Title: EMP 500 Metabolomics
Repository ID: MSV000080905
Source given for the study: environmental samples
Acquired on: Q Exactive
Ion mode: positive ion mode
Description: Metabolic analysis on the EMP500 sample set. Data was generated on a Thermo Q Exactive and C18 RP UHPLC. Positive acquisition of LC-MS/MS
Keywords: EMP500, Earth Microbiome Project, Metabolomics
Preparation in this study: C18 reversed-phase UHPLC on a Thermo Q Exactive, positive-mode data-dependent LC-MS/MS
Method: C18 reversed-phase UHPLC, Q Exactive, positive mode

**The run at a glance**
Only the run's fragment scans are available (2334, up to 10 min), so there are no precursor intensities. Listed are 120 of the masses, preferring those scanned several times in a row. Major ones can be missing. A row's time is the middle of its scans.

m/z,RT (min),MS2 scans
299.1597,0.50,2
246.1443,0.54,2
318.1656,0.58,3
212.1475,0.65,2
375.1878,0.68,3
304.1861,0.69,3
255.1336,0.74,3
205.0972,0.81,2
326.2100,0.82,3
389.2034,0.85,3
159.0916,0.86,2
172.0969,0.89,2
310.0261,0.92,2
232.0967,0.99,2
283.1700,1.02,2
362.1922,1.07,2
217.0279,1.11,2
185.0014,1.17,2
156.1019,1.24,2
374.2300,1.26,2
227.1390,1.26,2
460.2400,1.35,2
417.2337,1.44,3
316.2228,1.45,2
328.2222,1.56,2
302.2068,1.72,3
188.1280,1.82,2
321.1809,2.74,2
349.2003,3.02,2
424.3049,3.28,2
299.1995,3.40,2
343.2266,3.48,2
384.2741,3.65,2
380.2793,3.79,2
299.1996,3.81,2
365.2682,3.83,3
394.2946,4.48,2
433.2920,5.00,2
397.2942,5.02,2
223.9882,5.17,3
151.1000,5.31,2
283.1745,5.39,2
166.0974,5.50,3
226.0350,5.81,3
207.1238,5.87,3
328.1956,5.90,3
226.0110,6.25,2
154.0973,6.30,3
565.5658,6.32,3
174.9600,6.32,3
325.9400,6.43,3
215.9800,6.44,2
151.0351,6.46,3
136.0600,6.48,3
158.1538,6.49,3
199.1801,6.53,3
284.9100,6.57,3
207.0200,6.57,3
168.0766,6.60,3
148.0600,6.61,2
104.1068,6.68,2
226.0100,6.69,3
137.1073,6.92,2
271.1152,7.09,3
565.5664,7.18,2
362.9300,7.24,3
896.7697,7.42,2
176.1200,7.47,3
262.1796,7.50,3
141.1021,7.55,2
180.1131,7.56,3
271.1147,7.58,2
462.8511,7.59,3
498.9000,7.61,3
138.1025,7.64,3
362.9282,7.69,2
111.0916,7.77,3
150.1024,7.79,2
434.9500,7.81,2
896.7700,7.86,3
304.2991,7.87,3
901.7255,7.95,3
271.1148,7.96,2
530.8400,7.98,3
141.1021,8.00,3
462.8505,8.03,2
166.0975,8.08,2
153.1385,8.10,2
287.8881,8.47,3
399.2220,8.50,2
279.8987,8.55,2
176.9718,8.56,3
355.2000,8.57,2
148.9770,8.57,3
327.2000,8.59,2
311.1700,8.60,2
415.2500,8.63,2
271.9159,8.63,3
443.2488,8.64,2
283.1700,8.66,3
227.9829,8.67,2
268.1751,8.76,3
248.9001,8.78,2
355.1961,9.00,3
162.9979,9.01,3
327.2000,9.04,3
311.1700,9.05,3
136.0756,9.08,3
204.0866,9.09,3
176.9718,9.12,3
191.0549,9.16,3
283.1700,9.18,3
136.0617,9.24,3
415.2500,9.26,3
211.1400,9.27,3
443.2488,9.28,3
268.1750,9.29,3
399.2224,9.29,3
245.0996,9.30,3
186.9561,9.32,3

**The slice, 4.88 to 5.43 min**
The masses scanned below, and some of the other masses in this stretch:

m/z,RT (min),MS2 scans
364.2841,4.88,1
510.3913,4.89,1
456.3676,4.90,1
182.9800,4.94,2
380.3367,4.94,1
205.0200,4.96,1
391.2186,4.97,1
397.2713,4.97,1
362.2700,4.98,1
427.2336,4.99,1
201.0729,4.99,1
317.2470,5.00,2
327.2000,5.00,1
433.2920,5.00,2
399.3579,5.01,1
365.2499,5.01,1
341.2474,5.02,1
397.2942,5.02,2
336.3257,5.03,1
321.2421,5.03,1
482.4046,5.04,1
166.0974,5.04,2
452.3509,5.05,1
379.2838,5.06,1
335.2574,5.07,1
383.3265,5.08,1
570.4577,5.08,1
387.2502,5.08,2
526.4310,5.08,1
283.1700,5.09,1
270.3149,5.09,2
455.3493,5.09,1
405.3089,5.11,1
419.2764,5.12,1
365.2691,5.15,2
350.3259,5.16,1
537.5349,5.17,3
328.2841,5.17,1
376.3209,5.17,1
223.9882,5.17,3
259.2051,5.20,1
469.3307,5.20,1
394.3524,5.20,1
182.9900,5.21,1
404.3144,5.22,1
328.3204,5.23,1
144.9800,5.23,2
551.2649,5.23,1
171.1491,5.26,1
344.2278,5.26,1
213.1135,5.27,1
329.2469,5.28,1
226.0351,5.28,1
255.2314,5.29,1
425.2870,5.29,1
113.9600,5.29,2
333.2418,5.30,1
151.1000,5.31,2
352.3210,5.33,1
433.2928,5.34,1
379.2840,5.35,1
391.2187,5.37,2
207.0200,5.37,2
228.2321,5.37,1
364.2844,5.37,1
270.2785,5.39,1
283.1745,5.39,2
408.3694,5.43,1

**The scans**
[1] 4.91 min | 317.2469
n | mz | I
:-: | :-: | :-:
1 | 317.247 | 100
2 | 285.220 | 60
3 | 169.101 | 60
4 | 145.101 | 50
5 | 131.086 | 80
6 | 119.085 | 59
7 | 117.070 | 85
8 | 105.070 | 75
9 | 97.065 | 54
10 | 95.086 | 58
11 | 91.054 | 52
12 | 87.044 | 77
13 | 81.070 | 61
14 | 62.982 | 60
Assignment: The ion is C21H33O2+.
Peak formulas, by exact mass:
- 81.070: C6H9+
- 87.044: C4H7O2+
- 91.054: C7H7+
- 95.086: C7H11+
- 97.065: C6H9O+
- 105.070: C8H9+
- 117.070: C9H9+
- 119.085: C9H11+
- 131.086: C10H11+
- 145.101: C11H13+
- 169.101: C13H13+
- 285.220: C20H29O+ (loss of CH4O)
- 317.247: C21H33O2+ precursor

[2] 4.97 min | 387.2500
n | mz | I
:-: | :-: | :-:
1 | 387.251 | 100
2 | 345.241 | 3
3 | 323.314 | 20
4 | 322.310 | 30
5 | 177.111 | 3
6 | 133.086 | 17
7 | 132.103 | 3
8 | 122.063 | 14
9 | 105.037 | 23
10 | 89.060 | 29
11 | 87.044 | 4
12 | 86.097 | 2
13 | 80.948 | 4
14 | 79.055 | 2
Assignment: Best ion formula, uncertain: C22H36NaO4+. A better scan would help confirm this.

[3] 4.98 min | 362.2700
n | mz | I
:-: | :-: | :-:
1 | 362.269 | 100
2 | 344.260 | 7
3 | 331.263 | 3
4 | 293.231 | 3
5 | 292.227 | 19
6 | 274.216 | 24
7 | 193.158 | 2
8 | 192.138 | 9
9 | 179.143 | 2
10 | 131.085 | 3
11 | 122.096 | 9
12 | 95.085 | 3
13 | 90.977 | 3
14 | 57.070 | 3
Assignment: Ion C22H36NO3+, likely [M+H]+ of C22H35NO3; structure open.
Peak formulas, by exact mass:
- 57.070: C4H9+
- 95.085: C7H11+
- 122.096: C8H12N+
- 131.085: C10H11+
- 179.143: C12H19O+
- 192.138: C12H18NO+
- 193.158: C13H21O+
- 274.216: C18H28NO+ (loss of C4H8O2)
- 292.227: C18H30NO2+ (loss of C4H6O)
- 344.260: C22H34NO2+ (loss of H2O)
- 362.269: C22H36NO3+ precursor

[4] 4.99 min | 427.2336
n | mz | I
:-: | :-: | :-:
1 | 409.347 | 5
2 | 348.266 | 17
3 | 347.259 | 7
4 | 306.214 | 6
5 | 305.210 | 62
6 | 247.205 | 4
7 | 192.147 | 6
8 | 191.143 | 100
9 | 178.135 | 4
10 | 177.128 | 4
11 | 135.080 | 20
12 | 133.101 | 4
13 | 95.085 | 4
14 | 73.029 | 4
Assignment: Small ions: 135.080 C9H11O+. Tentative formulas, best first: C23H31N4O4+, score 0.17; C22H35O8+, score 0.10.

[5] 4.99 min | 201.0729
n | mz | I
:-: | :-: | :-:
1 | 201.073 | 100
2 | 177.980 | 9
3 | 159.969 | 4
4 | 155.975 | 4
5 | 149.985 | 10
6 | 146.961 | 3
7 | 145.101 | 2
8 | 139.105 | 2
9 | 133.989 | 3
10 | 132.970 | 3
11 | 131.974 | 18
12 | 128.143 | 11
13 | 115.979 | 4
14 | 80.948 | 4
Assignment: Likely inorganic or metal-containing ion.

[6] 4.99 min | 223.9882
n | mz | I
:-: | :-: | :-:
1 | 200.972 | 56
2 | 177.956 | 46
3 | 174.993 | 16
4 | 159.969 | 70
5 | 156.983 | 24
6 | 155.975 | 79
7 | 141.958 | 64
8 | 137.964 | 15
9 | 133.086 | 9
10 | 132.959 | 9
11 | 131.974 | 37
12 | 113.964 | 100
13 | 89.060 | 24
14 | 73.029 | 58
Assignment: Likely inorganic or metal-containing ion.

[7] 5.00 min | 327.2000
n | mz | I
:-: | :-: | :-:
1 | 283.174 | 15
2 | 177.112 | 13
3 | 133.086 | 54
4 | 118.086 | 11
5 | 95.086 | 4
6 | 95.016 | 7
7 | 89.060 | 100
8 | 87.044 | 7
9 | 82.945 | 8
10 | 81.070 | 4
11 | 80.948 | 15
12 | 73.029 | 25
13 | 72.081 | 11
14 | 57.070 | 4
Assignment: [M+H]+ of C14H30O8, probably heptaethylene glycol, OCCOCCOCCOCCOCCOCCOCCO. Class: Organooxygen compounds.
Ranked candidates for C14H30O8 [M+H]+:
- heptaethylene glycol, OCCOCCOCCOCCOCCOCCOCCO 71%
- something else 29%
Peak formulas, by exact mass:
- 73.029: C3H5O2+
- 87.044: C4H7O2+
- 89.060: C4H9O2+ from *CCOCCO
- 95.086: C7H11+
- 133.086: C6H13O3+ from *CCOCCOCCO
- 177.112: C8H17O4+ from *CCOCCOCCOCCO
- 283.174: C12H27O7+ (loss of C2H4O)

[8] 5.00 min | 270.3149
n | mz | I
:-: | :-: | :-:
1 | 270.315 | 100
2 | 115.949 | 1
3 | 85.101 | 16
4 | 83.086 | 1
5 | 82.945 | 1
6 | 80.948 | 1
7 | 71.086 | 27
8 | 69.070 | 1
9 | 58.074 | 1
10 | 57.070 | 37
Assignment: The ion is C18H40N+. Class: Organonitrogen compounds.
Peak formulas, by exact mass:
- 57.070: C4H9+
- 71.086: C5H11+
- 85.101: C6H13+
- 270.315: C18H40N+ precursor

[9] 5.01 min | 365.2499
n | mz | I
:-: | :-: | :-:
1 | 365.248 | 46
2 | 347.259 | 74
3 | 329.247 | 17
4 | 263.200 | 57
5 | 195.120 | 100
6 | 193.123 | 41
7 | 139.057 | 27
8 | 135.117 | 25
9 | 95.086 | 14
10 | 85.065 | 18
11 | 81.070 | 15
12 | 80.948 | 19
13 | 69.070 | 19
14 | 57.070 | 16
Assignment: Small ions: 135.117 C10H15+, 95.086 C7H11+, 81.070 C6H9+, 69.070 C5H9+, 57.070 C4H9+.

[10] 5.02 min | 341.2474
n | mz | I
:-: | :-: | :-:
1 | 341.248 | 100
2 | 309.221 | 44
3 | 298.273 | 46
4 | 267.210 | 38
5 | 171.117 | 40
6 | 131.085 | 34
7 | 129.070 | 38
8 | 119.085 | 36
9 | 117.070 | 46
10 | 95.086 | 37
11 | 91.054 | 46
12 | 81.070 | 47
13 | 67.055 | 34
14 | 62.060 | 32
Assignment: Tentatively the lipid FA 22:6;O methyl ester (C23H34O3, [M+H-H2O]+).
Peak formulas, by exact mass:
- 67.055: C5H7+
- 81.070: C6H9+
- 91.054: C7H7+
- 95.086: C7H11+
- 117.070: C9H9+
- 119.085: C9H11+
- 129.070: C10H9+
- 131.085: C10H11+
- 171.117: C13H15+
- 267.210: C20H27+ (loss of C3H6O2)
- 309.221: C22H29O+ (loss of CH4O)
- 341.248: C23H33O2+ precursor

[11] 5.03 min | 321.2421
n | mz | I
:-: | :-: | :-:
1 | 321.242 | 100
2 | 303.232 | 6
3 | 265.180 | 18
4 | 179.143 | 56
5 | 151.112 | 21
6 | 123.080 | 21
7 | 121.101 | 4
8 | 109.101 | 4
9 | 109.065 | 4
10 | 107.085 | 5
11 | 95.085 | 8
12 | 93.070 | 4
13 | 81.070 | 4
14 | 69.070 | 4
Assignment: The ion is C20H33O3+.
Peak formulas, by exact mass:
- 69.070: C5H9+
- 81.070: C6H9+
- 93.070: C7H9+
- 95.085: C7H11+
- 107.085: C8H11+
- 109.065: C7H9O+
- 109.101: C8H13+
- 121.101: C9H13+
- 123.080: C8H11O+
- 151.112: C10H15O+
- 179.143: C12H19O+
- 265.180: C16H25O3+ (loss of C4H8)
- 303.232: C20H31O2+ (loss of H2O)
- 321.242: C20H33O3+ precursor

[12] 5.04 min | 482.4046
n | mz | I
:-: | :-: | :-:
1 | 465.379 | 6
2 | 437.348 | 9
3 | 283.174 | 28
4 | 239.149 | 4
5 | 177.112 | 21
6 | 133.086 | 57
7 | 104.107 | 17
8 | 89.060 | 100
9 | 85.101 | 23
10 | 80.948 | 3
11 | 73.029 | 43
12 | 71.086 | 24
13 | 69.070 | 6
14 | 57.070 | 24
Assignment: Ion C25H56NO7+, likely [M+NH4]+ of C25H52O7; structure open.
Ranked candidates for C25H52O7 [M+NH4]+:
- CCCCCCCCCCCCCOCCOCCOCCOCCOCCOCCO 12%
- CCCCCCCCCCCC(C)OCCOCCOCCOCCOCCOCCO (in silico) 6%
- CCCCCCCC(CCCCC)OCCOCCOCCOCCOCCOCCO 4%
- something else 78%
Peak formulas, by exact mass:
- 57.070: C4H9+
- 69.070: C5H9+
- 71.086: C5H11+
- 73.029: C3H5O2+
- 85.101: C6H13+
- 283.174: C12H27O7+
- 437.348: C23H49O7+ (loss of C2H7N)
- 465.379: C25H53O7+ (loss of NH3)

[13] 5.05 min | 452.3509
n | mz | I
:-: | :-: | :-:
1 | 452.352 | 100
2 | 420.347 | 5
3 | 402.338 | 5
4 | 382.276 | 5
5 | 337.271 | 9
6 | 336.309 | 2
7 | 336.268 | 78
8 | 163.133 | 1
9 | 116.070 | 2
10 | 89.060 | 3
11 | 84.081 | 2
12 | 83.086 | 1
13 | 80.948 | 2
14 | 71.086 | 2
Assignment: Tentative formulas, best first: C30H46NO2+, score 0.72. Assuming C30H46NO2+: fragments: 402.338 C26H44NO2+, 382.276 C25H36NO2+, 336.268 C24H34N+.

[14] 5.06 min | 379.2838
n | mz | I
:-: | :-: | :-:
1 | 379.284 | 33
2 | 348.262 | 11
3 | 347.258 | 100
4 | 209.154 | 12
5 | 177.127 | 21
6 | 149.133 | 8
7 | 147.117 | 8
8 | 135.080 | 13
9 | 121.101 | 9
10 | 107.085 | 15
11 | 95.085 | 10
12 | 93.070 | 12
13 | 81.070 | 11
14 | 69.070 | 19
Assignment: Ion C23H39O4+, likely [M+H]+ of C23H38O4; structure open.
Peak formulas, by exact mass:
- 69.070: C5H9+
- 81.070: C6H9+
- 93.070: C7H9+
- 95.085: C7H11+
- 107.085: C8H11+
- 121.101: C9H13+
- 135.080: C9H11O+
- 147.117: C11H15+
- 149.133: C11H17+
- 177.127: C12H17O+
- 209.154: C13H21O2+
- 347.258: C22H35O3+ (loss of CH4O)
- 379.284: C23H39O4+ precursor

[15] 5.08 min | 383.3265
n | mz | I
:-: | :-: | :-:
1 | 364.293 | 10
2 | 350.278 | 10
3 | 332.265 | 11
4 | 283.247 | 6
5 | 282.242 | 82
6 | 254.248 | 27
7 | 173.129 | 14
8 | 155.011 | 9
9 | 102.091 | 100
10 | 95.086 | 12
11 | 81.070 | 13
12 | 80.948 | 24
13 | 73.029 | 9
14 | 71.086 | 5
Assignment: Best ion formula, uncertain: C22H43N2O3+. This ion alone may not settle the call.
Peak formulas, by exact mass:
- 71.086: C5H11+
- 73.029: C3H5O2+
- 81.070: C6H9+
- 95.086: C7H11+
- 102.091: C5H12NO+
- 173.129: C8H17N2O2+
- 254.248: C16H32NO+
- 282.242: C17H32NO2+

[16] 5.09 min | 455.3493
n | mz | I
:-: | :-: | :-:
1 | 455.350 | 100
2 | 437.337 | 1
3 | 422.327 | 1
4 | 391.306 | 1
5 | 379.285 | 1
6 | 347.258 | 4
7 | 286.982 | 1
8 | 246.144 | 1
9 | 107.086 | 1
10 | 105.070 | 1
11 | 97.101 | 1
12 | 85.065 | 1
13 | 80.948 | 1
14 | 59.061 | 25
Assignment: Best ion formula, uncertain: C30H47O3+. A better scan would help confirm this.

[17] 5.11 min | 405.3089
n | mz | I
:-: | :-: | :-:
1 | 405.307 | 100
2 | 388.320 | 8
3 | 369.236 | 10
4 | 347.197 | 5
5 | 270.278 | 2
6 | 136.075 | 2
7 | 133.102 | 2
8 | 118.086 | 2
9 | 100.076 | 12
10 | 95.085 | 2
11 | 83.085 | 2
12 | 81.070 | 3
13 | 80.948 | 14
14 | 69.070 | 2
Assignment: Small ions: 133.102 C10H13+, 118.086 C5H12NO2+, 95.085 C7H11+, 83.085 C6H11+, 81.070 C6H9+, 69.070 C5H9+.

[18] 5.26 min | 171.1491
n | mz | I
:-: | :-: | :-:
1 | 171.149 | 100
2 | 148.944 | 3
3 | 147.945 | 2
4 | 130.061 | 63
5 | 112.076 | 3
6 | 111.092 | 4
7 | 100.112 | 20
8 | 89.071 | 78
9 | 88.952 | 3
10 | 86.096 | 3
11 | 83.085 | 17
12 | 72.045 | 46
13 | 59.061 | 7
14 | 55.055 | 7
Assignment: Ion C9H19N2O+, likely [M+H]+ of C9H18N2O; structure open.
Ranked candidates for C9H18N2O [M+H]+:
- 3-amino-N-cyclohexylpropanamide, NCCC(=O)NC1CCCCC1 21%
- 3-amino-N-(1-methylcyclopentyl)propanamide, CC1(NC(=O)CCN)CCCC1 5%
- 2-amino-N-cyclohexylpropanamide, CC(N)C(=O)NC1CCCCC1 3%
- 3-Cyclohexyl-1,1-dimethylurea, CN(C)C(=O)NC1CCCCC1 3%
- something else 68%
Peak formulas, by exact mass:
- 55.055: C4H7+
- 59.061: C2H7N2+
- 72.045: C3H6NO+ (loss of C6H13N)
- 83.085: C6H11+ (loss of C3H8N2O)
- 89.071: C3H9N2O+ (loss of C6H10)
- 100.112: C6H14N+ (loss of C3H5NO)
- 111.092: C6H11N2+ (loss of C3H8O)
- 112.076: C6H10NO+ (loss of C3H9N)
- 171.149: C9H19N2O+ precursor

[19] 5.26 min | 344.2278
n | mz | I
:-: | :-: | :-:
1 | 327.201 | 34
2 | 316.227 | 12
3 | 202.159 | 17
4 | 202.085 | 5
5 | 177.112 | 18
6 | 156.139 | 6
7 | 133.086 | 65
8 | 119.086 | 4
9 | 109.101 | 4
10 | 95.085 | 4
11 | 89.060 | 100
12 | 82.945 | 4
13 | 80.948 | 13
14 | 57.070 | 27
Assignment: Best structure, with high confidence: heptaethylene glycol, OCCOCCOCCOCCOCCOCCOCCO (C14H30O8, [M+NH4]+). Class: Organooxygen compounds.
Ranked candidates for C14H30O8 [M+NH4]+:
- heptaethylene glycol, OCCOCCOCCOCCOCCOCCOCCO 90%
- something else 10%
Peak formulas, by exact mass:
- 57.070: C4H9+
- 89.060: C4H9O2+ from *CCOCCO
- 95.085: C7H11+
- 133.086: C6H13O3+ from *CCOCCOCCO
- 156.139: C9H18NO+
- 177.112: C8H17O4+ from *CCOCCOCCOCCO
- 327.201: C14H31O8+ (loss of NH3)

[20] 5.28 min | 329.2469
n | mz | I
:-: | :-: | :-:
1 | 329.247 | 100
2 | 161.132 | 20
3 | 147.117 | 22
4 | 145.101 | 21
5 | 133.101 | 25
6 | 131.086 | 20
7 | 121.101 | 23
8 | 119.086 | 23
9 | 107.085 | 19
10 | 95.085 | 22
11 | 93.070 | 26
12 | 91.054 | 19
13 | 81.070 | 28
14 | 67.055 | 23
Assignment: The ion is C22H33O2+. Class: Fatty Acyls.
Peak formulas, by exact mass:
- 67.055: C5H7+
- 81.070: C6H9+
- 91.054: C7H7+
- 93.070: C7H9+
- 95.085: C7H11+
- 107.085: C8H11+
- 119.086: C9H11+
- 121.101: C9H13+
- 131.086: C10H11+
- 133.101: C10H13+
- 145.101: C11H13+
- 147.117: C11H15+
- 161.132: C12H17+
- 329.247: C22H33O2+ precursor

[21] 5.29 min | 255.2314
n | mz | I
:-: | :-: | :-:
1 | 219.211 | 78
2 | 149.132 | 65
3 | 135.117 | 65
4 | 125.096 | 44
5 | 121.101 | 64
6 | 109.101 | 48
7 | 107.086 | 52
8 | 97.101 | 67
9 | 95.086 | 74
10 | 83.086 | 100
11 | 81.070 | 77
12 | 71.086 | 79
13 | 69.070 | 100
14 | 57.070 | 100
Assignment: The ion is C16H31O2+. Class: Fatty Acyls.
Peak formulas, by exact mass:
- 57.070: C4H9+
- 69.070: C5H9+
- 71.086: C5H11+
- 81.070: C6H9+
- 83.086: C6H11+
- 95.086: C7H11+
- 97.101: C7H13+
- 107.086: C8H11+
- 109.101: C8H13+
- 121.101: C9H13+
- 125.096: C8H13O+
- 135.117: C10H15+
- 219.211: C16H27+ (loss of 2 H2O)

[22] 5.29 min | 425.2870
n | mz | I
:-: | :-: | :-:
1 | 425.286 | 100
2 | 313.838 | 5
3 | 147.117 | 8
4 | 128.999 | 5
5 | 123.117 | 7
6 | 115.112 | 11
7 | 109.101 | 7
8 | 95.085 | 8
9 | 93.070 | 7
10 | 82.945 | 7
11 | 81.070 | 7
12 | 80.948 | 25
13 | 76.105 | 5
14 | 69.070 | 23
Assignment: Small ions: 147.117 C11H15+, 123.117 C9H15+, 115.112 C7H15O+, 109.101 C8H13+, 95.085 C7H11+, 93.070 C7H9+, 81.070 C6H9+, 69.070 C5H9+.

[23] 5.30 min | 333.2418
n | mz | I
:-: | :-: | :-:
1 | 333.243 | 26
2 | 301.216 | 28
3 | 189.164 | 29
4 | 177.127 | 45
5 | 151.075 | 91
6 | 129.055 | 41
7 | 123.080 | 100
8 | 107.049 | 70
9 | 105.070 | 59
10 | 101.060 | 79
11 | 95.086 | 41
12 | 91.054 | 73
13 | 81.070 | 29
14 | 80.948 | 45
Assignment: The ion is C21H33O3+.
Peak formulas, by exact mass:
- 81.070: C6H9+
- 91.054: C7H7+
- 95.086: C7H11+
- 101.060: C5H9O2+
- 105.070: C8H9+
- 107.049: C7H7O+
- 123.080: C8H11O+
- 129.055: C6H9O3+
- 151.075: C9H11O2+
- 177.127: C12H17O+
- 189.164: C14H21+
- 301.216: C20H29O2+ (loss of CH4O)
- 333.243: C21H33O3+ precursor

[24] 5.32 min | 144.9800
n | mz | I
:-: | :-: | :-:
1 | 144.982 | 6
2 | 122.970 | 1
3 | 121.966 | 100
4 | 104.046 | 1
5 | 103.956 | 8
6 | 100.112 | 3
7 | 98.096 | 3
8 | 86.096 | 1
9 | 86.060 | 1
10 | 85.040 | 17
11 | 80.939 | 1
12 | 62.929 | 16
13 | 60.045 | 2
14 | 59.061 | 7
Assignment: Likely inorganic or metal-containing ion. A better scan would help confirm this.

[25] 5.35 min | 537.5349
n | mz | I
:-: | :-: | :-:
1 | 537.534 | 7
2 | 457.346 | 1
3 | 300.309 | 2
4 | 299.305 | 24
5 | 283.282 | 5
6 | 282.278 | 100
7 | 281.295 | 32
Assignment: [M+H]+ of C34H68N2O2; a weak lead is N-[2-(hexadecanoylamino)ethyl]hexadecanamide, CCCCCCCCCCCCCCCC(=O)NCCNC(=O)CCCCCCCCCCCCCCC or something close to it. Class: Fatty Acyls.
Peak formulas, by exact mass:
- 281.295: C18H37N2+
- 282.278: C18H36NO+
- 299.305: C18H39N2O+
- 537.534: C34H69N2O2+ precursor

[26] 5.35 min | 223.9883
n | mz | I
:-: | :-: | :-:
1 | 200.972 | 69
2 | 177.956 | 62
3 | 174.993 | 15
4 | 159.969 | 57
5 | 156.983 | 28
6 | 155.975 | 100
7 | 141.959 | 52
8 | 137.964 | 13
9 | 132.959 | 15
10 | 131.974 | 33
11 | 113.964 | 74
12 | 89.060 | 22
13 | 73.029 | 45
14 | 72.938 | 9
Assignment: Likely inorganic or metal-containing ion.

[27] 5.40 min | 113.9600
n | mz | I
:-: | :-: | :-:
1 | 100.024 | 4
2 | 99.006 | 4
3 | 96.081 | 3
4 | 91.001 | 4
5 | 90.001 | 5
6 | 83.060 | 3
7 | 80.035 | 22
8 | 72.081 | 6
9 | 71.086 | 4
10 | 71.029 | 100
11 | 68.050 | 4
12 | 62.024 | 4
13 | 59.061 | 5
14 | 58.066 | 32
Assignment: No confident match or formula.

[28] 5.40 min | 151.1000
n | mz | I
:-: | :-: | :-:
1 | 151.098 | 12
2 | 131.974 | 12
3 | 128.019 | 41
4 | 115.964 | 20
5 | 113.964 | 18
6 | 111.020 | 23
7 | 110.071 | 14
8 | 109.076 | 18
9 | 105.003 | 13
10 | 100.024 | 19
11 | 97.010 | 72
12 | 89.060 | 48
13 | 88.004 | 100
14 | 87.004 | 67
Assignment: Unassigned.

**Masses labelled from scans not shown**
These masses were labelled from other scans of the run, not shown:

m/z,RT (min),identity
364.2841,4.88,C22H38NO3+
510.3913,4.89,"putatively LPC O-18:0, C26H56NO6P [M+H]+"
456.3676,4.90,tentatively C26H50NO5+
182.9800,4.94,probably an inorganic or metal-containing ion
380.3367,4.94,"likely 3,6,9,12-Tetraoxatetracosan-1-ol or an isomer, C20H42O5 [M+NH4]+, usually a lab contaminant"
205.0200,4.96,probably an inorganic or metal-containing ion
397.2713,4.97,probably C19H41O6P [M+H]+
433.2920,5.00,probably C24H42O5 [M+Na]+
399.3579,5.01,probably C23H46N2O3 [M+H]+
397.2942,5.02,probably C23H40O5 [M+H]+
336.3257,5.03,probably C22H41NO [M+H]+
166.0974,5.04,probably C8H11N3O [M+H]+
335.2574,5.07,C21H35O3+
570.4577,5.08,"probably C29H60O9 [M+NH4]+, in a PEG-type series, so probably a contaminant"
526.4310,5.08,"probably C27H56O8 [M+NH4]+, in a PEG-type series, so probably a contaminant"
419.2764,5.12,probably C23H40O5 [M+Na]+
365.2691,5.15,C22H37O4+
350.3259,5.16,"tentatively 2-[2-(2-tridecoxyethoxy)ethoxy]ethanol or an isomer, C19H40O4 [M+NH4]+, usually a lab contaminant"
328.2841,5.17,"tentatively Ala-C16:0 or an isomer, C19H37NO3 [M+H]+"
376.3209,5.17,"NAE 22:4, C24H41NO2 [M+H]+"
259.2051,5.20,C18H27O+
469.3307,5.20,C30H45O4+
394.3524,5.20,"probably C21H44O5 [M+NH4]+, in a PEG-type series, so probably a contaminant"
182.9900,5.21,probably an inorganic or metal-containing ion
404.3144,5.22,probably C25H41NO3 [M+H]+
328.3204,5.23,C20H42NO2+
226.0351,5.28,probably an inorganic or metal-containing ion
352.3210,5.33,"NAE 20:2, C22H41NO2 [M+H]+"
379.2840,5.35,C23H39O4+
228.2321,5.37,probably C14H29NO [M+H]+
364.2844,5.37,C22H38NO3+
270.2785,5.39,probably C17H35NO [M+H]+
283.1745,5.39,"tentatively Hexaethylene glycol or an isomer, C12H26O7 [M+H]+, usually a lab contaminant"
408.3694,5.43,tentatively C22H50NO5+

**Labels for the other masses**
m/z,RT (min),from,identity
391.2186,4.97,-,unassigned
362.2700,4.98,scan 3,probably C22H35NO3 [M+H]+
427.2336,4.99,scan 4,unassigned
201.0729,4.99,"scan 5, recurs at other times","probably an inorganic or metal-containing ion (perhaps background, or a peak's tail)"
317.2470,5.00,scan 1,C21H33O2+
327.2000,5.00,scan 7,"likely heptaethylene glycol, C14H30O8 [M+H]+, usually a lab contaminant"
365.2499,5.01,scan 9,unassigned
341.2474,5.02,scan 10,"tentatively FA 22:6;O methyl ester, C23H34O3 [M+H-H2O]+"
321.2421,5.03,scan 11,C20H33O3+
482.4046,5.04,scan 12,"probably C25H52O7 [M+NH4]+, in a PEG-type series, so probably a contaminant"
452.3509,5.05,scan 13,unassigned
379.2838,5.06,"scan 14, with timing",probably [M+H-H2O]+ of the molecule that gives 397.2942 (C23H40O5)
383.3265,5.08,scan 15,tentatively C22H43N2O3+
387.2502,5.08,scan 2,tentatively C22H36NaO4+
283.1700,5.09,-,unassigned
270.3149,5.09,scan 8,C18H40N+
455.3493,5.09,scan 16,tentatively C30H47O3+
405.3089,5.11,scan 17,unassigned
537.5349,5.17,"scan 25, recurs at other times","tentatively N-[2-(hexadecanoylamino)ethyl]hexadecanamide or an isomer, C34H68N2O2 [M+H]+, usually a lab contaminant (perhaps background, or a peak's tail)"
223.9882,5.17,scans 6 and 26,probably an inorganic or metal-containing ion
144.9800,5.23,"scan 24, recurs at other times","probably an inorganic or metal-containing ion (perhaps background, or a peak's tail)"
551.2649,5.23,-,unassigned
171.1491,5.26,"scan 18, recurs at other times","probably C9H18N2O [M+H]+ (perhaps background, or a peak's tail)"
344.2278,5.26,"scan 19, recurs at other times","heptaethylene glycol, C14H30O8 [M+NH4]+, usually a lab contaminant (perhaps background, or a peak's tail)"
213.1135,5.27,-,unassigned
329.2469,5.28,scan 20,C22H33O2+
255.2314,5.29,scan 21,C16H31O2+
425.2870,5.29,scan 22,unassigned
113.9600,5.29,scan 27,unassigned
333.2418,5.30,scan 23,C21H33O3+
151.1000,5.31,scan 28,unassigned
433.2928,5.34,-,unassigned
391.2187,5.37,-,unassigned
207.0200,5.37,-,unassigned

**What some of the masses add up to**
- At 5.02 min, 2 masses probably come from one molecule, C23H40O5: 397.2942 [M+H]+ and 379.2838 [M+H-H2O]+.